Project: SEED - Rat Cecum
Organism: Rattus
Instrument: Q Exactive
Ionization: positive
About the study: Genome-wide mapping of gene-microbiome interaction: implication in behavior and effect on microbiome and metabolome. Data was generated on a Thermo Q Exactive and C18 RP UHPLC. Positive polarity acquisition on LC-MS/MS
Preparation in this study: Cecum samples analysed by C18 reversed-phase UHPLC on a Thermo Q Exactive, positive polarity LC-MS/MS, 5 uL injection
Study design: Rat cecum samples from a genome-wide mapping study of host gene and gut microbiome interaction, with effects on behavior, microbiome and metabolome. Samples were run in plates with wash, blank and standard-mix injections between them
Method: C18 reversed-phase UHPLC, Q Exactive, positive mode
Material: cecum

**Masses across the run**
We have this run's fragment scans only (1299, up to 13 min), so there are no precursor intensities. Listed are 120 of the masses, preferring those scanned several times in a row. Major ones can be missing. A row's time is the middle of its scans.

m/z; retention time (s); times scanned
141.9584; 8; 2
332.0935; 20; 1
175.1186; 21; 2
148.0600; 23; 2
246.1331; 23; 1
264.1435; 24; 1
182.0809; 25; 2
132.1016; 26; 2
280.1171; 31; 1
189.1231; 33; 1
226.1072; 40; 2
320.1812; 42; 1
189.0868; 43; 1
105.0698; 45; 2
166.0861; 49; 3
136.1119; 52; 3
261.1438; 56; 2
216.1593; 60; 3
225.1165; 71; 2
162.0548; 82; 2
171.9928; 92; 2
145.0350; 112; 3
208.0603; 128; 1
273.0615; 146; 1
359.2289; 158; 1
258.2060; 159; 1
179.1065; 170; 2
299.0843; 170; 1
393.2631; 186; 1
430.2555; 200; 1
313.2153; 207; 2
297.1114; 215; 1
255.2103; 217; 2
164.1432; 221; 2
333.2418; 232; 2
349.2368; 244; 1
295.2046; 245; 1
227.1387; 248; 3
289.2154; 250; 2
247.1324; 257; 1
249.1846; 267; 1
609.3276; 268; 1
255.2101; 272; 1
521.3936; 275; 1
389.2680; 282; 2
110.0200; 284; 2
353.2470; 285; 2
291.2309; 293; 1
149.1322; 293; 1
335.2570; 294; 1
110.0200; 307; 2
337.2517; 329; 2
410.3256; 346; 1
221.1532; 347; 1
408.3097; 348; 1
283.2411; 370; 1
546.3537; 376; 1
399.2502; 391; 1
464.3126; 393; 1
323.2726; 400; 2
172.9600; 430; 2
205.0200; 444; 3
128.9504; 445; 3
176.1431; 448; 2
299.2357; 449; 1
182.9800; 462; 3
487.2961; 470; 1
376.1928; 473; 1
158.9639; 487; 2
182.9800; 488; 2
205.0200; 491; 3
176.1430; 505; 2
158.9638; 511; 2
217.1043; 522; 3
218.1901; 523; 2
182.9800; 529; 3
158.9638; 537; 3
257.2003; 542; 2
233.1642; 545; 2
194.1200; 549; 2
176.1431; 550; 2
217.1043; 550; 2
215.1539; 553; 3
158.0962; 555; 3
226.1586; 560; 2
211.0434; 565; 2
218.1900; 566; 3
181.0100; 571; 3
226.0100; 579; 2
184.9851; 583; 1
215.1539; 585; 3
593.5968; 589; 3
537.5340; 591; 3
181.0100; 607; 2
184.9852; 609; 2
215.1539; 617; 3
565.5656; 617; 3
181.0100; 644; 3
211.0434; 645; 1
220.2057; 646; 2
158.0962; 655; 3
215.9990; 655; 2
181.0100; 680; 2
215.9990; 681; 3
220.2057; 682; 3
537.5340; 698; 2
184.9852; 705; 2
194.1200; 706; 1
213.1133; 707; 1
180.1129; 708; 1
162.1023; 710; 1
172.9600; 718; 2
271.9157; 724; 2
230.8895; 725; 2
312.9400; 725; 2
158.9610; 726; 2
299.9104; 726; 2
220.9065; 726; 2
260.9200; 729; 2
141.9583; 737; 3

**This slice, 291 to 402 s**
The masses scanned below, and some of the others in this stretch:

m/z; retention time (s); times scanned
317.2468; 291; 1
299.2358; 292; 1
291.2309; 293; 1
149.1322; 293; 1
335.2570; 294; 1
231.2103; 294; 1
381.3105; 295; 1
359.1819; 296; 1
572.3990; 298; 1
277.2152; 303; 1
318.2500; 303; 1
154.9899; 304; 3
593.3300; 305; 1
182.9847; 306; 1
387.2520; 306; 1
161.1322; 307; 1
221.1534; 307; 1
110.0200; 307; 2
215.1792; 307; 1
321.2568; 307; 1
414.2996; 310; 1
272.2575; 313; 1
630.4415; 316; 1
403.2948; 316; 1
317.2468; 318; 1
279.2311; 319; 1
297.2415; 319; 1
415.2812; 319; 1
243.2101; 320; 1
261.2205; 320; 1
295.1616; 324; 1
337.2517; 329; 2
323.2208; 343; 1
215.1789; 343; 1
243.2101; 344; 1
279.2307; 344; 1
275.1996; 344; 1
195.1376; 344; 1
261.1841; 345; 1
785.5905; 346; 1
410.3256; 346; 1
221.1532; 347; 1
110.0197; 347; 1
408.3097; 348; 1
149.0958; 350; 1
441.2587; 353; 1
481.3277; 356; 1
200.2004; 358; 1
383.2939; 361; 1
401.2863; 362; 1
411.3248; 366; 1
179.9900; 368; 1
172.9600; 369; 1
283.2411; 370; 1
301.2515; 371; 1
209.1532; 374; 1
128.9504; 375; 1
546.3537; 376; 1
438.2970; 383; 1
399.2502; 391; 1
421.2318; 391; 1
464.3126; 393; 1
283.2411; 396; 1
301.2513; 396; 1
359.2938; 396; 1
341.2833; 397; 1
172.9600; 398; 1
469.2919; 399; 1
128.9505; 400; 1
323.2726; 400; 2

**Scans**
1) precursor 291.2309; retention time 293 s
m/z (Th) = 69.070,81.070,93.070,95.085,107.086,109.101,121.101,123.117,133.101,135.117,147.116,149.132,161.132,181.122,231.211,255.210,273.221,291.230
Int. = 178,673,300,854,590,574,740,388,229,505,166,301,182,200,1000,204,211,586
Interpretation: Composition C19H31O2+; not identified further.
Possible structures (probability): 0.24 CC12CCC3C(CCC4CCCCC43C)C1CC(=O)OC2 as [M+H]+; 0.03 CC1(O)CCC2C(CCC3CCCCC32C)C1CCC(=O)O as [M+H-H2O]+; 0.73 something else
Peak assignments: 291.230 = C19H31O2+ precursor; 273.221 = C19H29O+; 255.210 = C19H27+; 231.211 = C17H27+; 181.122 = C11H17O2+; 161.132 = C12H17+; 149.132 = C11H17+; 147.116 = C11H15+; 135.117 = C10H15+; 133.101 = C10H13+; 123.117 = C9H15+; 121.101 = C9H13+; 109.101 = C8H13+; 107.086 = C8H11+; 95.085 = C7H11+; 93.070 = C7H9+; 81.070 = C6H9+; 69.070 = C5H9+

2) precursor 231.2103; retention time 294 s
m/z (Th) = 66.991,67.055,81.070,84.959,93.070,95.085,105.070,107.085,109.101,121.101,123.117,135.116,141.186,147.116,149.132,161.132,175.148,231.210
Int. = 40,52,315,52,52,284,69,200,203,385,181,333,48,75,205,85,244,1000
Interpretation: Composition C17H27+; not identified further.
Peak assignments: 231.210 = C17H27+ precursor; 175.148 = C13H19+; 161.132 = C12H17+; 149.132 = C11H17+; 147.116 = C11H15+; 135.116 = C10H15+; 123.117 = C9H15+; 121.101 = C9H13+; 109.101 = C8H13+; 107.085 = C8H11+; 105.070 = C8H9+; 95.085 = C7H11+; 93.070 = C7H9+; 81.070 = C6H9+; 67.055 = C5H7+

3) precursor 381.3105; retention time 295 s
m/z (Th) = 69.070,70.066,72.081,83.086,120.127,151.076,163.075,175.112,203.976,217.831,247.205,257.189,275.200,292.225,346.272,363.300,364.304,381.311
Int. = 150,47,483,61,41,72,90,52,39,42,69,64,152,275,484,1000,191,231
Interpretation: C22H41N2O3+; most likely C22H40N2O3 as [M+H]+. No structure assigned.
Peak assignments: 381.311 = C22H41N2O3+ precursor; 363.300 = C22H39N2O2+; 247.205 = C17H27O+; 175.112 = C12H15O+; 163.075 = C10H11O2+; 151.076 = C9H11O2+; 83.086 = C6H11+; 72.081 = C4H10N+; 70.066 = C4H8N+; 69.070 = C5H9+

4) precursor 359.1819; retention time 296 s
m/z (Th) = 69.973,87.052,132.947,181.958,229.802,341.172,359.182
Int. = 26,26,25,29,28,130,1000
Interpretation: Tentative composition C19H28NaO5+.

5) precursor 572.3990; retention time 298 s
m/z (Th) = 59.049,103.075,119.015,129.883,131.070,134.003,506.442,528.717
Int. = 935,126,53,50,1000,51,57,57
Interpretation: C27H58NO11+; most likely C27H54O11 as [M+NH4]+. No structure assigned.
Possible structures for C27H54O11 [M+NH4]+ (probability): 0.10 CC(O)COC(C)COC(C)COC(C)COC(C)COC(C)COC(C)COC(C)COC(C)C(=O)O (in silico); 0.08 CC(O)COC(C)COC(C)COC(C)C(=O)OC(C)COC(C)COC(C)COC(C)COC(C)CO; 0.07 CC(O)COC(C)COC(C)COC(C)COC(C)COC(C)COC(C)COC(C)COCCC(=O)O; 0.75 something else
Peak assignments: 131.070 = C6H11O3+; 103.075 = C5H11O2+; 59.049 = C3H7O+

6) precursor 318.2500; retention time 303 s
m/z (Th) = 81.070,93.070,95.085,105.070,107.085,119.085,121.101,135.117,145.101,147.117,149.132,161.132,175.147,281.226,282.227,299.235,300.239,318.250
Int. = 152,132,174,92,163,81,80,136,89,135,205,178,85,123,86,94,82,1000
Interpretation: C21H33O2+; most likely C21H32O2 as [M+H]+. No structure assigned. What was isolated is the M+1 isotope of that ion.

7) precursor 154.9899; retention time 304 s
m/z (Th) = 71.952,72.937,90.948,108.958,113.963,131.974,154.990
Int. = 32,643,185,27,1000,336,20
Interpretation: Reads as inorganic or metal-containing ion.

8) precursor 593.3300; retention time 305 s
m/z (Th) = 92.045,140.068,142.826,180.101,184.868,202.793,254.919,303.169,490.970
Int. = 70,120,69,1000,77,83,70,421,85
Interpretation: Tentatively Urobilinogen, CCC1=C(C)C(Cc2[nH]c(Cc3[nH]c(CC4NC(=O)C(C)=C4CC)c(C)c3CCC(=O)O)c(CCC(=O)O)c2C)NC1=O (C33H44N4O6, [M+H]+). Class: Tetrapyrroles and derivatives.
Possible structures for C33H44N4O6 [M+H]+ (probability): 0.68 Urobilinogen, CCC1=C(C)C(Cc2[nH]c(Cc3[nH]c(CC4NC(=O)C(C)=C4CC)c(C)c3CCC(=O)O)c(CCC(=O)O)c2C)NC1=O; 0.32 something else
Peak assignments: 303.169 = C17H23N2O3+; 180.101 = C10H14NO2+; 140.068 = C5H8N4O+•

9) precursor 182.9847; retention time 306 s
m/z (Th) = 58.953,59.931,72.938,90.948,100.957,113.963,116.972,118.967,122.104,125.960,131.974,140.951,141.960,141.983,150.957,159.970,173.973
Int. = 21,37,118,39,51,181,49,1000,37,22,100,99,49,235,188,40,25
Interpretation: Reads as inorganic or metal-containing ion.

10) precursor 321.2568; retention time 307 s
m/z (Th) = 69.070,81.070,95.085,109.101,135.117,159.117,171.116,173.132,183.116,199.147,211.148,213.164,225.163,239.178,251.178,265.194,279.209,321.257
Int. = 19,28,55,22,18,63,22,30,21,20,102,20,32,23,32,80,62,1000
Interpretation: Tentative composition C24H33+. May be an in-source fragment.
Peak assignments: 321.257 = C24H33+ precursor; 265.194 = C20H25+; 251.178 = C19H23+; 225.163 = C17H21+; 213.164 = C16H21+; 211.148 = C16H19+; 199.147 = C15H19+; 183.116 = C14H15+; 173.132 = C13H17+; 171.116 = C13H15+; 159.117 = C12H15+; 135.117 = C10H15+; 109.101 = C8H13+; 95.085 = C7H11+; 81.070 = C6H9+; 69.070 = C5H9+

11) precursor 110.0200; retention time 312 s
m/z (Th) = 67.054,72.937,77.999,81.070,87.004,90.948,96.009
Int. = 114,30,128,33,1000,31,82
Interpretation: Reads as inorganic or metal-containing ion. A better scan would help confirm this.

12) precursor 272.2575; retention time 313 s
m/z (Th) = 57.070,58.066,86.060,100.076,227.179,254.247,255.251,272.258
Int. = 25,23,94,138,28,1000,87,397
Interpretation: C16H34NO2+; most likely C16H33NO2 as [M+H]+. No structure assigned.
Possible structures for C16H33NO2 [M+H]+ (probability): 0.11 CCCCCCCCCCCCN1CCOC(O)C1 (in silico); 0.89 something else
Peak assignments: 272.258 = C16H34NO2+ precursor; 254.247 = C16H32NO+; 100.076 = C5H10NO+; 86.060 = C4H8NO+

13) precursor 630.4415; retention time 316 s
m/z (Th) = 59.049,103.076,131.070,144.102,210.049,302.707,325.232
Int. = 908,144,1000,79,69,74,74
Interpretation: C30H64NO12+; most likely C30H60O12 as [M+NH4]+. No structure assigned.
Possible structures for C30H60O12 [M+NH4]+ (probability): 0.11 CC(O)COC(C)COC(C)COC(C)COC(C)COC(C)COC(C)COC(C)COC(C)COC(C)C(=O)O (in silico); 0.04 CC(O)COC(C)COC(C)COC(C)COC(C)COC(C)COC(C)COC(C)COC(C)COCCC(=O)O; 0.85 something else
Peak assignments: 131.070 = C6H11O3+; 103.076 = C5H11O2+; 59.049 = C3H7O+

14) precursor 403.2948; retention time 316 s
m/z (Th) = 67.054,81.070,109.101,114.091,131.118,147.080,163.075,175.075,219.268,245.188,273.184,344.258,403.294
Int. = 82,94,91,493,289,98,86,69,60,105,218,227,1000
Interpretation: Tentative composition C24H39N2O3+.
Peak assignments: 403.294 = C24H39N2O3+ precursor; 344.258 = C22H34NO2+; 273.184 = C18H25O2+; 175.075 = C11H11O2+; 163.075 = C10H11O2+; 147.080 = C10H11O+; 131.118 = C6H15N2O+; 114.091 = C6H12NO+; 109.101 = C8H13+; 81.070 = C6H9+; 67.054 = C5H7+

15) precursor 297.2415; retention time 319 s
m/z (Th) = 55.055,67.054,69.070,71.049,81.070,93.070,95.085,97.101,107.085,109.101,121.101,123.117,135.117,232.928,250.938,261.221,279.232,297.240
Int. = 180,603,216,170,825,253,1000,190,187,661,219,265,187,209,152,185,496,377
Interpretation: A weak lead: FA 18:1;O2, C18H34O4, [M+H-H2O]+.
Peak assignments: 297.240 = C18H33O3+ precursor; 279.232 = C18H31O2+; 261.221 = C18H29O+; 135.117 = C10H15+; 123.117 = C9H15+; 121.101 = C9H13+; 109.101 = C8H13+; 107.085 = C8H11+; 97.101 = C7H13+; 95.085 = C7H11+; 93.070 = C7H9+; 81.070 = C6H9+; 71.049 = C4H7O+; 69.070 = C5H9+; 67.054 = C5H7+; 55.055 = C4H7+

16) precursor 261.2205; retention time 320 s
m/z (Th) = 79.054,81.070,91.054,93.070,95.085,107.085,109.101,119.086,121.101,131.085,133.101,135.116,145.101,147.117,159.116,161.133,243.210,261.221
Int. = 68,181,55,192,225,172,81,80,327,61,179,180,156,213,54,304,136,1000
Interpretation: Composition C18H29O+; not identified further.
Peak assignments: 261.221 = C18H29O+ precursor; 243.210 = C18H27+; 161.133 = C12H17+; 159.116 = C12H15+; 147.117 = C11H15+; 145.101 = C11H13+; 135.116 = C10H15+; 133.101 = C10H13+; 131.085 = C10H11+; 121.101 = C9H13+; 119.086 = C9H11+; 109.101 = C8H13+; 107.085 = C8H11+; 95.085 = C7H11+; 93.070 = C7H9+; 91.054 = C7H7+; 81.070 = C6H9+; 79.054 = C6H7+

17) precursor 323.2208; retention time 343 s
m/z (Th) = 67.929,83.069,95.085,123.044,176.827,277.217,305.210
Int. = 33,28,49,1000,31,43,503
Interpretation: C19H31O4+; most likely C19H30O4 as [M+H]+. No structure assigned.
Possible structures for C19H30O4 [M+H]+ (probability): 0.17 O=C(O)CCCCCCCCCCCCc1cc(O)cc(O)c1 (in silico); 0.83 something else
Peak assignments: 305.210 = C19H29O3+; 277.217 = C18H29O2+; 123.044 = C7H7O2+; 95.085 = C7H11+

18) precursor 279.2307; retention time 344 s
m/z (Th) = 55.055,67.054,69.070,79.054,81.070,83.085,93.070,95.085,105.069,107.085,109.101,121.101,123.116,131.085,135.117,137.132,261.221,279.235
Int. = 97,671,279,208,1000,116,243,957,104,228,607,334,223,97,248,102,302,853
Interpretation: [M+H]+ of FA 18:3, C18H30O2; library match, given at the level the spectrum supports. (fatty acid).
Peak assignments: 279.235 = C18H31O2+ precursor; 261.221 = C18H29O+; 137.132 = C10H17+; 135.117 = C10H15+; 131.085 = C10H11+; 123.116 = C9H15+; 121.101 = C9H13+; 109.101 = C8H13+; 107.085 = C8H11+; 105.069 = C8H9+; 95.085 = C7H11+; 93.070 = C7H9+; 83.085 = C6H11+; 81.070 = C6H9+; 79.054 = C6H7+; 69.070 = C5H9+; 67.054 = C5H7+; 55.055 = C4H7+

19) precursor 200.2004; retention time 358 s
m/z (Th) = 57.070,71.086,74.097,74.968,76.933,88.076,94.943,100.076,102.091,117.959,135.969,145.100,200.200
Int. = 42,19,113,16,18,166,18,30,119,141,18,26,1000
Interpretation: C12H26NO+; most likely C12H25NO as [M+H]+. No structure assigned. Class: Fatty Acyls.
Possible structures for C12H25NO [M+H]+ (probability): 0.09 N,N-diethyloctanamide, CCCCCCCC(=O)N(CC)CC; 0.07 Dodecanamide, CCCCCCCCCCCC(N)=O; 0.84 something else
Peak assignments: 200.200 = C12H26NO+ precursor; 102.091 = C5H12NO+; 100.076 = C5H10NO+; 88.076 = C4H10NO+; 74.097 = C4H12N+; 71.086 = C5H11+; 57.070 = C4H9+

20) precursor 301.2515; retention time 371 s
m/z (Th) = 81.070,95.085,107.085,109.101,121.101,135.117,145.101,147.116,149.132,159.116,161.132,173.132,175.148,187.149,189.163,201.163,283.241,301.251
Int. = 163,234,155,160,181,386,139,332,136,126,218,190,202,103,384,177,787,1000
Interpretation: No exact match. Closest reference: Androsterone, CC12CCC3C(CCC4CC(O)CCC43C)C1CCC2=O ([M+H-H2O]+ 273.2213), shifted by +28.0313 (+C2H4). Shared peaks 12, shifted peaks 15. That gives C21H33O+. The scaffold is a hypothesis.
Peak assignments: 301.251 = C21H33O+ precursor; 283.241 = C21H31+; 201.163 = C15H21+; 189.163 = C14H21+; 175.148 = C13H19+; 173.132 = C13H17+; 161.132 = C12H17+; 159.116 = C12H15+; 149.132 = C11H17+; 147.116 = C11H15+; 145.101 = C11H13+; 135.117 = C10H15+; 121.101 = C9H13+; 109.101 = C8H13+; 107.085 = C8H11+; 95.085 = C7H11+; 81.070 = C6H9+

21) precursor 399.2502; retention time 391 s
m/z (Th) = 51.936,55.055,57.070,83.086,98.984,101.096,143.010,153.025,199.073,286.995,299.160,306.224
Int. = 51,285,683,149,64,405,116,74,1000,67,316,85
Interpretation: [M+H]+ of C18H39O7P: Tri(butoxyethyl)phosphate, CCCCOCCOP(=O)(OCCOCCCC)OCCOCCCC. Class: Organic phosphoric acids and derivatives.
Possible structures for C18H39O7P [M+H]+ (probability): 0.96 Tri(butoxyethyl)phosphate, CCCCOCCOP(=O)(OCCOCCCC)OCCOCCCC; 0.04 something else
Peak assignments: 299.160 = C12H28O6P+ (piece *OP(=O)(OCCOCCCC)OCCOCCCC); 199.073 = C6H16O5P+; 143.010 = C2H8O5P+; 101.096 = C6H13O+ (piece *CCOCCCC); 98.984 = H4O4P+; 83.086 = C6H11+; 57.070 = C4H9+ (piece *CCCC); 55.055 = C4H7+

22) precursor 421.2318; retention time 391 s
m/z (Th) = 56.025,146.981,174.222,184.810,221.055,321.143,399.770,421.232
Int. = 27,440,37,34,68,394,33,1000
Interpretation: Comes out with scan 21, and together they fit one molecule, C18H39O7P, as [M+H]+ there and [M+Na]+ here. The ion is then C18H39NaO7P+.
Possible structures for C18H39O7P [M+Na]+ (probability): 0.17 Tri(butoxyethyl)phosphate, CCCCOCCOP(=O)(OCCOCCCC)OCCOCCCC; 0.83 something else
Peak assignments: 421.232 = C18H39NaO7P+ precursor; 321.143 = C12H27NaO6P+; 221.055 = C6H15NaO5P+; 146.981 = C2H5NaO4P+

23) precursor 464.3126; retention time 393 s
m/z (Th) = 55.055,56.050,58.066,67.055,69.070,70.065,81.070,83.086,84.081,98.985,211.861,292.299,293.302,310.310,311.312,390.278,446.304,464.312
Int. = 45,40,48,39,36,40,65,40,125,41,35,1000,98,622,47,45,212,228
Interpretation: C23H47NO6P+; most likely C23H46NO6P as [M+H]+. No structure assigned. Class: Glycerophospholipids.
Possible structures for C23H46NO6P [M+H]+ (probability): 0.13 CCCCCC=CCC=CCCCCCCCCNCCOP(=O)(O)OCC(O)CO (in silico); 0.87 something else
Peak assignments: 464.312 = C23H47NO6P+ precursor; 446.304 = C23H45NO5P+; 310.310 = C20H40NO+; 292.299 = C20H38N+; 98.985 = H4O4P+; 84.081 = C5H10N+; 81.070 = C6H9+; 70.065 = C4H8N+; 58.066 = C3H8N+; 55.055 = C4H7+

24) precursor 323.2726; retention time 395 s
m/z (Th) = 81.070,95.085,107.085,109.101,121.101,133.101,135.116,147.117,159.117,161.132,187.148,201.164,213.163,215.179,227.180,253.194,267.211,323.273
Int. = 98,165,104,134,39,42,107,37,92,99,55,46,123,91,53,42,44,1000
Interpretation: Composition C24H35+; not identified further.
Peak assignments: 323.273 = C24H35+ precursor; 267.211 = C20H27+; 253.194 = C19H25+; 215.179 = C16H23+; 213.163 = C16H21+; 201.164 = C15H21+; 187.148 = C14H19+; 161.132 = C12H17+; 159.117 = C12H15+; 147.117 = C11H15+; 135.116 = C10H15+; 133.101 = C10H13+; 121.101 = C9H13+; 109.101 = C8H13+; 107.085 = C8H11+; 95.085 = C7H11+; 81.070 = C6H9+

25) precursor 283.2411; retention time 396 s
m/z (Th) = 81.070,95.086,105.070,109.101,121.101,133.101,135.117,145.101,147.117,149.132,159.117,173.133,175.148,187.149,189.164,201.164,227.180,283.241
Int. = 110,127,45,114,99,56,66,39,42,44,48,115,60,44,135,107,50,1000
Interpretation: Composition C21H31+; not identified further.
Possible structures for C21H34O2 [M+H-2H2O]+ (probability): 0.16 C=CC1CCC2C3C(O)CC4CC(O)CCC4(C)C3CCC12C; 0.09 C=CC1CCC2C3CCC4CC(O)CCC4(C)C3CC(O)C12C; 0.75 something else
Peak assignments: 283.241 = C21H31+ precursor; 201.164 = C15H21+; 189.164 = C14H21+; 187.149 = C14H19+; 175.148 = C13H19+; 159.117 = C12H15+; 149.132 = C11H17+; 147.117 = C11H15+; 145.101 = C11H13+; 135.117 = C10H15+; 133.101 = C10H13+; 121.101 = C9H13+; 109.101 = C8H13+; 105.070 = C8H9+; 95.086 = C7H11+; 81.070 = C6H9+

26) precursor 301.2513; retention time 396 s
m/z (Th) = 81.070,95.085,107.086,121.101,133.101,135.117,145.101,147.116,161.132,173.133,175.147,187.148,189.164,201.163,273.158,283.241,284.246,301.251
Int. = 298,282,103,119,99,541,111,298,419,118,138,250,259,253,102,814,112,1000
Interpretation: Composition C21H33O+; not identified further. Class: Steroids and steroid derivatives.
Peak assignments: 301.251 = C21H33O+ precursor; 283.241 = C21H31+; 201.163 = C15H21+; 189.164 = C14H21+; 187.148 = C14H19+; 175.147 = C13H19+; 173.133 = C13H17+; 161.132 = C12H17+; 147.116 = C11H15+; 145.101 = C11H13+; 135.117 = C10H15+; 133.101 = C10H13+; 121.101 = C9H13+; 107.086 = C8H11+; 95.085 = C7H11+; 81.070 = C6H9+

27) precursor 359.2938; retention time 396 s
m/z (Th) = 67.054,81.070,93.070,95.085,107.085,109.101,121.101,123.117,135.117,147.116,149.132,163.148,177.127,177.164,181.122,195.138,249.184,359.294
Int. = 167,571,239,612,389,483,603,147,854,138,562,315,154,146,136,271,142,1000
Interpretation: [M+H-H2O]+, C24H40O3, CC(CCC(=O)O)C1CCC2C3CCC4CC(O)CCC4(C)C3CCC12C, Lithocholic acid [level 2]. Belongs to Lipids and lipid-like molecules / Steroids and steroid derivatives.
Peak assignments: 359.294 = C24H39O2+ precursor; 249.184 = C16H25O2+; 195.138 = C12H19O2+; 181.122 = C11H17O2+; 177.164 = C13H21+; 177.127 = C12H17O+; 163.148 = C12H19+; 149.132 = C11H17+; 147.116 = C11H15+; 135.117 = C10H15+; 123.117 = C9H15+; 121.101 = C9H13+; 109.101 = C8H13+; 107.085 = C8H11+; 95.085 = C7H11+; 93.070 = C7H9+; 81.070 = C6H9+; 67.054 = C5H7+

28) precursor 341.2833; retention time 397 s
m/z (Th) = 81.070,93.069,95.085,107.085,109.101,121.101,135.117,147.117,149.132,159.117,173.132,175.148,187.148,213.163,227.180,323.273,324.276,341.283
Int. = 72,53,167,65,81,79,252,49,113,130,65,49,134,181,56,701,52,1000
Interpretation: Composition C24H37O+; not identified further. Class: Steroids and steroid derivatives.
Peak assignments: 341.283 = C24H37O+ precursor; 323.273 = C24H35+; 213.163 = C16H21+; 187.148 = C14H19+; 175.148 = C13H19+; 173.132 = C13H17+; 159.117 = C12H15+; 149.132 = C11H17+; 147.117 = C11H15+; 135.117 = C10H15+; 121.101 = C9H13+; 109.101 = C8H13+; 107.085 = C8H11+; 95.085 = C7H11+; 93.069 = C7H9+; 81.070 = C6H9+

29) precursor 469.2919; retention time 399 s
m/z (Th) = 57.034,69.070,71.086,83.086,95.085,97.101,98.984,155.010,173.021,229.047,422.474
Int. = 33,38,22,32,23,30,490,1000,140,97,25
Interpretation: Lipid LPG O-16:1 (C22H45O8P, [M+H]+); chains and positions are not fixed.
Peak assignments: 229.047 = C6H14O7P+; 173.021 = C3H10O6P+; 155.010 = C3H8O5P+; 98.984 = H4O4P+

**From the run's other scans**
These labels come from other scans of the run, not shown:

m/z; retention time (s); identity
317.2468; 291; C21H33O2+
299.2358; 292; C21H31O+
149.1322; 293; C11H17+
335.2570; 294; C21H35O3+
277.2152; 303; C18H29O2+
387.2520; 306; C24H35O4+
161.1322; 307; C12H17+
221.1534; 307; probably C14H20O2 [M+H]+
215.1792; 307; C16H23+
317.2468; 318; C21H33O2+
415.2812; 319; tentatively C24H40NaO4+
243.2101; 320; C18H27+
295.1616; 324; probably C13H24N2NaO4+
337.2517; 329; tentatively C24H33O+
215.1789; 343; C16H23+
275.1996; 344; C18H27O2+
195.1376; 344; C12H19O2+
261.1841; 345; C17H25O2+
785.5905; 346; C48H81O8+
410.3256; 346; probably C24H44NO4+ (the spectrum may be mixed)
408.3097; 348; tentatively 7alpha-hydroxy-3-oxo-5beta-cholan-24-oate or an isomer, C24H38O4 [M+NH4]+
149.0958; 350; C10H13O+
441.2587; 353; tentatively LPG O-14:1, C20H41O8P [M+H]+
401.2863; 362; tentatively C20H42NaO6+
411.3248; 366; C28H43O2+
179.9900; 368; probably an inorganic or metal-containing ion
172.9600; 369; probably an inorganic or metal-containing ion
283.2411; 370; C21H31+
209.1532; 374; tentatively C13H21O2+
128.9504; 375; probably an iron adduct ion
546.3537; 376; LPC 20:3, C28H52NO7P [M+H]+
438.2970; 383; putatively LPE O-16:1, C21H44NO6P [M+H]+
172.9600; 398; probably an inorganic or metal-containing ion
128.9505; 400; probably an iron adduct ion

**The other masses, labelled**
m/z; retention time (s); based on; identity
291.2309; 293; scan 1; C19H31O2+
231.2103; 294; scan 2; C17H27+
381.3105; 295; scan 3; probably C22H40N2O3 [M+H]+
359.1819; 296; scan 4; tentatively C19H28NaO5+
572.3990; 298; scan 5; probably C27H54O11 [M+NH4]+
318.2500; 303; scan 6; perhaps an isotope peak of C21H33O2+
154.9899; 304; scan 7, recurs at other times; probably an inorganic or metal-containing ion (perhaps background, or a peak's tail)
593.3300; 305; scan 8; tentatively Urobilinogen, C33H44N4O6 [M+H]+
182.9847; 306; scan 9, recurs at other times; probably an inorganic or metal-containing ion (perhaps background, or a peak's tail)
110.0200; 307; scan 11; probably an inorganic or metal-containing ion
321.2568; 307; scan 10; tentatively C24H33+
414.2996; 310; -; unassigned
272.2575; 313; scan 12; probably C16H33NO2 [M+H]+
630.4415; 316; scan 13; probably C30H60O12 [M+NH4]+
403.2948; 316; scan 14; tentatively C24H39N2O3+
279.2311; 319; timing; probably [M+H-2H2O]+ of the molecule that gives 297.2415 (tentatively FA 18:1;O2)
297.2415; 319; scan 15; tentatively FA 18:1;O2, C18H34O4 [M+H-H2O]+
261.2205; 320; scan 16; C18H29O+
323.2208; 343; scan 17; probably C19H30O4 [M+H]+
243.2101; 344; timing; probably [M+H-2H2O]+ of the molecule that gives 279.2307 (putatively FA 18:3)
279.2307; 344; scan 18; putatively FA 18:3, C18H30O2 [M+H]+
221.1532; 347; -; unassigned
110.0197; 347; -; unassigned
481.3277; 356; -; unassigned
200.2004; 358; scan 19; probably C12H25NO [M+H]+
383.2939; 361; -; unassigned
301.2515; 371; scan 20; C21H33O+
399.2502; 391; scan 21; Tri(butoxyethyl)phosphate, C18H39O7P [M+H]+, usually a lab contaminant
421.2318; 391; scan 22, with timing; probably [M+Na]+ of the molecule that gives 399.2502 (Tri(butoxyethyl)phosphate), usually a lab contaminant
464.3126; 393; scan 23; probably C23H46NO6P [M+H]+
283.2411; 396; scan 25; C21H31+
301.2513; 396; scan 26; C21H33O+
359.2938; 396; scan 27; putatively Lithocholic acid, C24H40O3 [M+H-H2O]+
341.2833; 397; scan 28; C24H37O+
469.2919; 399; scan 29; LPG O-16:1, C22H45O8P [M+H]+
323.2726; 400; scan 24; C24H35+

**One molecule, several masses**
- At 319 s, 2 masses probably come from one molecule, tentatively FA 18:1;O2 (C18H34O4): 297.2415 [M+H-H2O]+ and 279.2311 [M+H-2H2O]+.
- At 344 s, 2 masses probably come from one molecule, putatively FA 18:3 (C18H30O2): 279.2307 [M+H]+ and 243.2101 [M+H-2H2O]+.
- At 391 s, 2 masses probably come from one molecule, Tri(butoxyethyl)phosphate (C18H39O7P), usually a lab contaminant: 399.2502 [M+H]+ and 421.2318 [M+Na]+.